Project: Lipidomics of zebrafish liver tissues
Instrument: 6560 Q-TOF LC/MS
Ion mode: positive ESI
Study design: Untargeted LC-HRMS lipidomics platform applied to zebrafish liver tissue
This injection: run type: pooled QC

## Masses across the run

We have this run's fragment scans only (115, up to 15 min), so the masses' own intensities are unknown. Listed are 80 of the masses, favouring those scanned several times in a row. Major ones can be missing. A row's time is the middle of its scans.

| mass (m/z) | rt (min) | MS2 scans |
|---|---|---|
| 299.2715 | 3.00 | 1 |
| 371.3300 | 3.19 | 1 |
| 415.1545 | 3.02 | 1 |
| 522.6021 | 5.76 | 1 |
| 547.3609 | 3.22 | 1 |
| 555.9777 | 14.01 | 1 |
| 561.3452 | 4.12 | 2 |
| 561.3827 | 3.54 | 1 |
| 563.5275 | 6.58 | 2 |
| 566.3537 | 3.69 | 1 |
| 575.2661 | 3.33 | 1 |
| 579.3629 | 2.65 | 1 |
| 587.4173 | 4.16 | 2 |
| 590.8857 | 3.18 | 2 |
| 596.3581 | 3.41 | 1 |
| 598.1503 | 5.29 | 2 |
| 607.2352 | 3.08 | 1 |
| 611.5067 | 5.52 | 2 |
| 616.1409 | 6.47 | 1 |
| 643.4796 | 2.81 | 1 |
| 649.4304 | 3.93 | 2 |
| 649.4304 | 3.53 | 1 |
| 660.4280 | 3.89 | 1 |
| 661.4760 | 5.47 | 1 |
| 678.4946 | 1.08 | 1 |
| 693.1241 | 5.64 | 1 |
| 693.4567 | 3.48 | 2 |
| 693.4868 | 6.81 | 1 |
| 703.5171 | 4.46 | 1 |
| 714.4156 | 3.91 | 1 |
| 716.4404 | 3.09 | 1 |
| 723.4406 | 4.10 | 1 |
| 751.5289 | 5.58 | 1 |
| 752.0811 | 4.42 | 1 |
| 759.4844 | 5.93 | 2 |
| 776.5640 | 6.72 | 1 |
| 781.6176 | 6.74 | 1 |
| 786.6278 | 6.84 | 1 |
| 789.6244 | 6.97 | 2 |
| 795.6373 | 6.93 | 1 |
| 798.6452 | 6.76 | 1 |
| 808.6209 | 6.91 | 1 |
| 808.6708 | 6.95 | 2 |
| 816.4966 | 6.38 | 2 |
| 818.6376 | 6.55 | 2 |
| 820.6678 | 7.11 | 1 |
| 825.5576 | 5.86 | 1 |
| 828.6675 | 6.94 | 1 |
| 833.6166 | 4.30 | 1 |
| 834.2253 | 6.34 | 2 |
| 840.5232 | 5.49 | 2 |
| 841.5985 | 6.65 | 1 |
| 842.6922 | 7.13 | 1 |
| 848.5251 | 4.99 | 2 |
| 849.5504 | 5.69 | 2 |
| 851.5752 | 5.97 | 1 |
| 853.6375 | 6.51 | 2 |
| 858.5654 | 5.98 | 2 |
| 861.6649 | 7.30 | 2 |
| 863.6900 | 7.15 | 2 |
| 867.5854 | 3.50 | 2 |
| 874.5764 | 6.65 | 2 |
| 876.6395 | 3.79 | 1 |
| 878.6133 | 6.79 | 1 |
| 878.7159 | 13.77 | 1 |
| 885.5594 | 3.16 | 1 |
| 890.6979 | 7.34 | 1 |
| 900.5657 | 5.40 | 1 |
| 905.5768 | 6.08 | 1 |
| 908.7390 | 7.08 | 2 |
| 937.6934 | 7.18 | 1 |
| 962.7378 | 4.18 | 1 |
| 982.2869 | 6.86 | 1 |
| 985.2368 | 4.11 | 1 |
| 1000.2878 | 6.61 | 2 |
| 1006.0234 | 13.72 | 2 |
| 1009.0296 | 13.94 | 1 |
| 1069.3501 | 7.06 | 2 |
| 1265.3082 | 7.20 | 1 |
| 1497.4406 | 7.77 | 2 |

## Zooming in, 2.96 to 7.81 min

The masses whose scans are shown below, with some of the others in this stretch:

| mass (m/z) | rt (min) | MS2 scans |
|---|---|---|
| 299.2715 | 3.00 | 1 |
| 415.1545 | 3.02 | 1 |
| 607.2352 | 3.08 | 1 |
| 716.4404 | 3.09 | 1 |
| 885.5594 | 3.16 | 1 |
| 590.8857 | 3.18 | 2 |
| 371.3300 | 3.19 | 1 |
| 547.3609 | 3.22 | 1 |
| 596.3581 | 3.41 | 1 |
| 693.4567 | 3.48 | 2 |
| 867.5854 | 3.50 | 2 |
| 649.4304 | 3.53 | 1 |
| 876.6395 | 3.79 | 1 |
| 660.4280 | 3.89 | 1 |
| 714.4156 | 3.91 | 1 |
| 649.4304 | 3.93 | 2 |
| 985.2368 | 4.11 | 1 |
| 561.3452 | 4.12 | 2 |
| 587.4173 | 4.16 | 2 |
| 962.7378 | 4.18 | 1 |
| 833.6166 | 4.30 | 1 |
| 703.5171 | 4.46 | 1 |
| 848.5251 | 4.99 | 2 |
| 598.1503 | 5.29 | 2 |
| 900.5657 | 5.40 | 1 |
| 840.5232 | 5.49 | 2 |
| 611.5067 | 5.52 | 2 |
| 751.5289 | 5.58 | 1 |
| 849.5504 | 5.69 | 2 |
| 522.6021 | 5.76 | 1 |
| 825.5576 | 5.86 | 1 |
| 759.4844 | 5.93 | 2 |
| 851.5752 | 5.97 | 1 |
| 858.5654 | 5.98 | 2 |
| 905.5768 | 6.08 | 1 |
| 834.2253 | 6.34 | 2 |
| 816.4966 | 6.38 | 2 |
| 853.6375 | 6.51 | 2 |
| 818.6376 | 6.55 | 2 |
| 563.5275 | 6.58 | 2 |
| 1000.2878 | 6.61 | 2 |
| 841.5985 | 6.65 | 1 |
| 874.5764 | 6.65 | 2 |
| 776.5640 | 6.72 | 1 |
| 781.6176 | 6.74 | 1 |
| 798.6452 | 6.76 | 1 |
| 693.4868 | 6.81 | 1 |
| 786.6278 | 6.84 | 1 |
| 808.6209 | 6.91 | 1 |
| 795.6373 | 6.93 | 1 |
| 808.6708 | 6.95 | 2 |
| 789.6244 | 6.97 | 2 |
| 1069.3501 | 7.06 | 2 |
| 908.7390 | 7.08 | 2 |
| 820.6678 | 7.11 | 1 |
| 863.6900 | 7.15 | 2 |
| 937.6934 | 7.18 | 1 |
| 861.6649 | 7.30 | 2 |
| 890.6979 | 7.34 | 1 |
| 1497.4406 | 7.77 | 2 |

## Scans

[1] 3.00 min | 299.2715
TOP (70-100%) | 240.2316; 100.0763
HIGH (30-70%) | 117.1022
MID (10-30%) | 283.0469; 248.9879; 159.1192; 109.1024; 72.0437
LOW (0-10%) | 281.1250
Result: Best ion formula, uncertain: C17H35N2O2+. (p = 0.68).
Peak formulas, by exact mass: 72.0437 C3H6NO+ | 100.0763 C5H10NO+ loss of C12H25NO | 117.1022 C5H13N2O+ loss of C12H22O | 240.2316 C15H30NO+ loss of C2H5NO

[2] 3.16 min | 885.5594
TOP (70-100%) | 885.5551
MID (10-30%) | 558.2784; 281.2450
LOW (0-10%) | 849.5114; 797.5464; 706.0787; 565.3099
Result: Best ion formula, uncertain: C42H86KO16+. Another ion of the same compound would help confirm this.

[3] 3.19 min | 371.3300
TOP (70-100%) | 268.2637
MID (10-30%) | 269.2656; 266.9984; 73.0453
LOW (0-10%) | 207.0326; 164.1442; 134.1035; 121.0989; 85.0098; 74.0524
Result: Candidate ion formulas, none certain: C21H43N2O3+ 0.27. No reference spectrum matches.

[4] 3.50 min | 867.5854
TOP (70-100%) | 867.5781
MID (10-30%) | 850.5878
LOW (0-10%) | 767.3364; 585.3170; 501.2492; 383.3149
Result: Best ion formula, uncertain: C43H88KO14+. Another ion of the same compound would help confirm this.

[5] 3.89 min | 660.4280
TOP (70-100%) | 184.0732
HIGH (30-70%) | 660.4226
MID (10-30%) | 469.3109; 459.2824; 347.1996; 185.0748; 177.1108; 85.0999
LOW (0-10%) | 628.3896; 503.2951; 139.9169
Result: Likely formula C34H64NO10P ([M+H-H2O]+, ion C34H63NO9P+). (p = 0.77).
Peak formulas, by exact mass: 184.0732 C5H15NO4P+ | 660.4226 C34H63NO9P+ precursor

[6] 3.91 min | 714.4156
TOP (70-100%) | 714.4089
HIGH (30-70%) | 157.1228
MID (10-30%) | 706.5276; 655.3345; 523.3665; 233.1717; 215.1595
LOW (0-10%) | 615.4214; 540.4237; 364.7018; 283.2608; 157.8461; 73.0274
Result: Losses from the precursor: C3H9N to 655.3345. Low-mass fragments fit 157.1228 C9H17O2+, 73.0274 C3H5O2+. No formula scored well. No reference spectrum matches.

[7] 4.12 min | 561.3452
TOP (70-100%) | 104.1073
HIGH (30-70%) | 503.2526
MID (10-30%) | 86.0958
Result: Low-mass fragments fit 104.1073 C5H14NO+, 86.0958 C5H12N+. No formula scored well. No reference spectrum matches.

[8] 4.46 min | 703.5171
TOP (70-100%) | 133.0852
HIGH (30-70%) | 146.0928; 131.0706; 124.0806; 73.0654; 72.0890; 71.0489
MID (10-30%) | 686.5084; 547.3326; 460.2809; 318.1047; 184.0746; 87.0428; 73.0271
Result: Low-mass fragments fit 131.0706 C6H11O3+, 73.0654 C4H9O+. No formula scored well. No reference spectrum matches.

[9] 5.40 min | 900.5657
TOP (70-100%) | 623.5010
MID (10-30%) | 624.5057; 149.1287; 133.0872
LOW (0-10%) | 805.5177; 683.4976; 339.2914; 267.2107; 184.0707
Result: Lipid: PI 38:6 (C47H79O13P, [M+NH4]+). Sum composition; the individual chains are not resolved.
Peak formulas, by exact mass: 267.2107 C20H27+ | 805.5177 C42H78O12P+ loss of C5H5NO

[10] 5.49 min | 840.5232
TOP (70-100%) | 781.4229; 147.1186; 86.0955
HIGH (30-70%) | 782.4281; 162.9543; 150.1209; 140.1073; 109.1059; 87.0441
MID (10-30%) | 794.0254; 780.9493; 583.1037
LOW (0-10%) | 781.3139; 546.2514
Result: Low-mass fragments fit 140.1073 C8H14NO+, 87.0441 C4H7O2+, 86.0955 C5H12N+. No formula scored well. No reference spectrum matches.

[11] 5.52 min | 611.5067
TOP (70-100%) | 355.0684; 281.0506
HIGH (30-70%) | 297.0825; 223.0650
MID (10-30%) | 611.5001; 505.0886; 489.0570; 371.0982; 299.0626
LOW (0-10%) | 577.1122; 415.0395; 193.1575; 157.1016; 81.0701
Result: Low-mass fragments fit 157.1016 C12H13+, 81.0701 C6H9+. No formula scored well. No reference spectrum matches.

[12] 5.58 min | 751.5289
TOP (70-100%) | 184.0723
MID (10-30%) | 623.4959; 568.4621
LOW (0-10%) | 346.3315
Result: Likely formula C38H72NO10P ([M+NH4]+, ion C38H76N2O10P+). (p = 0.82). Class: Glycerophospholipids.
Peak formulas, by exact mass: 184.0723 C5H15NO4P+ | 346.3315 C20H44NO3+

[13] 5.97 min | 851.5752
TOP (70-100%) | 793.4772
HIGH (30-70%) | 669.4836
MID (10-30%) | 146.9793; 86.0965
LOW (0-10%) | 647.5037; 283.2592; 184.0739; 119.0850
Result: Low-mass fragments fit 119.0850 C9H11+, 86.0965 C5H12N+. No formula scored well. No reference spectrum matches.

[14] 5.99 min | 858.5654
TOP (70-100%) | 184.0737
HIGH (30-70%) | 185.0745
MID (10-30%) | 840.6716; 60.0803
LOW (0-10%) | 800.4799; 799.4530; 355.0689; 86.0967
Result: Low-mass fragments fit 86.0967 C5H12N+, 60.0803 C3H10N+. No formula scored well. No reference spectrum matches.

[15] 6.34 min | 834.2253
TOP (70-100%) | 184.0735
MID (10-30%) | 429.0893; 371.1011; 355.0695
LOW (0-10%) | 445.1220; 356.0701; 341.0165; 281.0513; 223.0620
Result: Likely siloxane background ion. This scan alone may not settle the call. (p = 0.93)

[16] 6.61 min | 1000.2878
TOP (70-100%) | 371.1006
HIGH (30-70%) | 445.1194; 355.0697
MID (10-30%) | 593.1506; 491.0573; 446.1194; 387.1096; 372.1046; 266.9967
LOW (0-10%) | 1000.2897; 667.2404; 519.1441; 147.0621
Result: Likely siloxane background ion. This scan alone may not settle the call. (p = 0.93)

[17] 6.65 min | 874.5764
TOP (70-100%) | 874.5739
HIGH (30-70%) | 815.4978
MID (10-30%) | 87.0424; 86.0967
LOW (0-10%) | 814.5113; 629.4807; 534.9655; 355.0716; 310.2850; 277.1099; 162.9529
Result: Losses from the precursor: C3H9N to 815.4978. Low-mass fragments fit 86.0967 C5H12N+. No formula scored well. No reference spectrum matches.

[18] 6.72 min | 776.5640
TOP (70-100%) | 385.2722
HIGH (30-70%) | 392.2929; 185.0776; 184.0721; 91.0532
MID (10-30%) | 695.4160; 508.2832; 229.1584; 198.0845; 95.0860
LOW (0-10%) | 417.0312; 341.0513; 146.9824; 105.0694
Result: Ion formula C45H79NO7P+; adduct and structure open. (p = 0.99). Class: Glycerophospholipids.
Peak formulas, by exact mass: 91.0532 C7H7+ | 95.0860 C7H11+ | 105.0694 C8H9+ | 184.0721 C5H15NO4P+ | 229.1584 C16H21O+ | 508.2832 C27H43NO6P+

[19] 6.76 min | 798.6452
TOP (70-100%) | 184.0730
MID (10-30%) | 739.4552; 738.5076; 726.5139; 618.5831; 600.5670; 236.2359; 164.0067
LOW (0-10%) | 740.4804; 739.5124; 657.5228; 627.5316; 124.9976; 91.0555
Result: [M+H]+ of PC O-38:3, C46H88NO7P (rule-based lipid annotation). Sum composition; the individual chains are not resolved.
Peak formulas, by exact mass: 184.0730 C5H15NO4P+ | 236.2359 C16H30N+ | 618.5831 C40H76NO3+ loss of C6H13O4P | 657.5228 C38H74O6P+ loss of C8H15NO

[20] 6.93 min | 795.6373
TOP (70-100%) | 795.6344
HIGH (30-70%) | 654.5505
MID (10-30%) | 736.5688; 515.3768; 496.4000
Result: Best ion formula, uncertain: C44H89N2NaO6P+. Another ion of the same compound would help confirm this.

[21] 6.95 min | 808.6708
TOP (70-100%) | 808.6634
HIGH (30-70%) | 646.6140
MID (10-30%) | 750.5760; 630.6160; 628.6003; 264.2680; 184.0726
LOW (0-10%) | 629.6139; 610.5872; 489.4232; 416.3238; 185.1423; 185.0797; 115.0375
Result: Fragments are those of a hexosylceramide. Mass fits HexCer 18:1;O2/24:2, C48H89NO8, as [M+H]+. Double-bond positions are not determined.
Peak formulas, by exact mass: 185.0797 C9H13O4+ | 264.2680 C18H34N+ | 628.6003 C42H78NO2+ loss of C6H12O6 | 629.6139 C42H79NO2+• | 630.6160 C42H80NO2+ loss of C6H10O6 | 646.6140 C42H80NO3+ loss of C6H10O5 | 808.6634 C48H90NO8+ precursor

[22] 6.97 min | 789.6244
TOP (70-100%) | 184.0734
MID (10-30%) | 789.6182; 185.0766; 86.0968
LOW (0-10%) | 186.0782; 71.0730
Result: Likely the lipid PC 36:1 (C44H86NO8P, [M+H]+). The selected precursor is its M+1 isotope peak. (p = 0.88)

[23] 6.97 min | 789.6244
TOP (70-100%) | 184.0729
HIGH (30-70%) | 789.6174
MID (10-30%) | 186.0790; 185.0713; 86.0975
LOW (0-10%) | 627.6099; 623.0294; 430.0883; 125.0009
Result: Likely the lipid PC 36:1 (C44H86NO8P, [M+H]+). The selected precursor is its M+1 isotope peak. (p = 0.79)

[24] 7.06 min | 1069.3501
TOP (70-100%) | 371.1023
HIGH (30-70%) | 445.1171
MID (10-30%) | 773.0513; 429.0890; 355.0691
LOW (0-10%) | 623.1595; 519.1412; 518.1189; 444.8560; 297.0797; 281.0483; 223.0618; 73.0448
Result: Likely siloxane background ion. (p = 0.95)

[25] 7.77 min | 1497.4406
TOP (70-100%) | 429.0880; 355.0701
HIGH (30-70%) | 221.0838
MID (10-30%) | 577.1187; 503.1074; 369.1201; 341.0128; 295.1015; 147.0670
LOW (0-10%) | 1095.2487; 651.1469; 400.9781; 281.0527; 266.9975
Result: Likely siloxane background ion. (p = 0.95)

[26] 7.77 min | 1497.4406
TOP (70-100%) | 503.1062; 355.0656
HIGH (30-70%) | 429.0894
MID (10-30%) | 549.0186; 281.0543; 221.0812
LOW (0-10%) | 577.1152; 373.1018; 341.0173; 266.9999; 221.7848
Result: Likely siloxane background ion. (p = 0.95)

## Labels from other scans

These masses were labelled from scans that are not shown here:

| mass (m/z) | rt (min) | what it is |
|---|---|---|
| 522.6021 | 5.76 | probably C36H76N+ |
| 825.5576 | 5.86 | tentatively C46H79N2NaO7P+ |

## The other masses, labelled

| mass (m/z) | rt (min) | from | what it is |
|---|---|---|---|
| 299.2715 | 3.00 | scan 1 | tentatively C17H35N2O2+ |
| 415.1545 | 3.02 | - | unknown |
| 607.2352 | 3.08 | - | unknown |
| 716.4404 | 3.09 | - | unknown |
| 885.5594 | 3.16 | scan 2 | tentatively C42H86KO16+ |
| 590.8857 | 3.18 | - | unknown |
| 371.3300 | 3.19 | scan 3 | unknown |
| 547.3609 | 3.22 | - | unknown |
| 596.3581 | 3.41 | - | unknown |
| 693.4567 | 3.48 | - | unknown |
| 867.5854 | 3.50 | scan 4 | tentatively C43H88KO14+ |
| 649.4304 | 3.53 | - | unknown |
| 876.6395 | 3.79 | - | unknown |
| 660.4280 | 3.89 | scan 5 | probably C34H64NO10P [M+H-H2O]+ |
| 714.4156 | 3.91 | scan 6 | unknown |
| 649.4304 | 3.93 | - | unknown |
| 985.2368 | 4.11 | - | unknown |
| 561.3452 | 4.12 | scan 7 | unknown |
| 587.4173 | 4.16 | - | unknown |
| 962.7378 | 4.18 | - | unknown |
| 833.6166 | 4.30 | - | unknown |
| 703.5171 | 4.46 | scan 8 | unknown |
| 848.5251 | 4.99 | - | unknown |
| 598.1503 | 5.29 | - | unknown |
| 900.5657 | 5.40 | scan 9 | PI 38:6, C47H79O13P [M+NH4]+ |
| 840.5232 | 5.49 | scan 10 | unknown |
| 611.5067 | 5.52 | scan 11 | unknown |
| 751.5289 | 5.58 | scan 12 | probably C38H72NO10P [M+NH4]+ |
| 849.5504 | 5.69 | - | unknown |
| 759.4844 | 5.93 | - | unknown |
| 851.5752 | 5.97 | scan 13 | unknown |
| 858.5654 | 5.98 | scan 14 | unknown |
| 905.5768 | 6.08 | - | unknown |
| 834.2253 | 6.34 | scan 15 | probably a siloxane background ion |
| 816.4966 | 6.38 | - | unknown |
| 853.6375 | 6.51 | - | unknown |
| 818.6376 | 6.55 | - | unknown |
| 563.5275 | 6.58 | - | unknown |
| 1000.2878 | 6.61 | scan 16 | probably a siloxane background ion |
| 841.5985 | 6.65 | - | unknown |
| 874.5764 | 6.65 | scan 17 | unknown |
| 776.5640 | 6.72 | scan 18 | C45H79NO7P+ |
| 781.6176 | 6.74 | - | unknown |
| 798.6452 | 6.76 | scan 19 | PC O-38:3, C46H88NO7P [M+H]+ |
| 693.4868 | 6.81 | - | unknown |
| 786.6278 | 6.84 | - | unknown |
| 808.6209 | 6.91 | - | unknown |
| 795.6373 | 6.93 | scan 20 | tentatively C44H89N2NaO6P+ |
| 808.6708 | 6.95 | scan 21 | HexCer 18:1;O2/24:2, C48H89NO8 [M+H]+ |
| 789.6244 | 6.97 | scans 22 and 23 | perhaps an isotope peak of C44H87NO8P+ |
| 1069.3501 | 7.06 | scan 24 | probably a siloxane background ion |
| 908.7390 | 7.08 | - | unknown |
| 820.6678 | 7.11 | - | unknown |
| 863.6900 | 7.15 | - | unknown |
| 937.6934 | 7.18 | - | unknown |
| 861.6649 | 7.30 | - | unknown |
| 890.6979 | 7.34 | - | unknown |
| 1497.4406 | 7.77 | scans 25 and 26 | probably a siloxane background ion |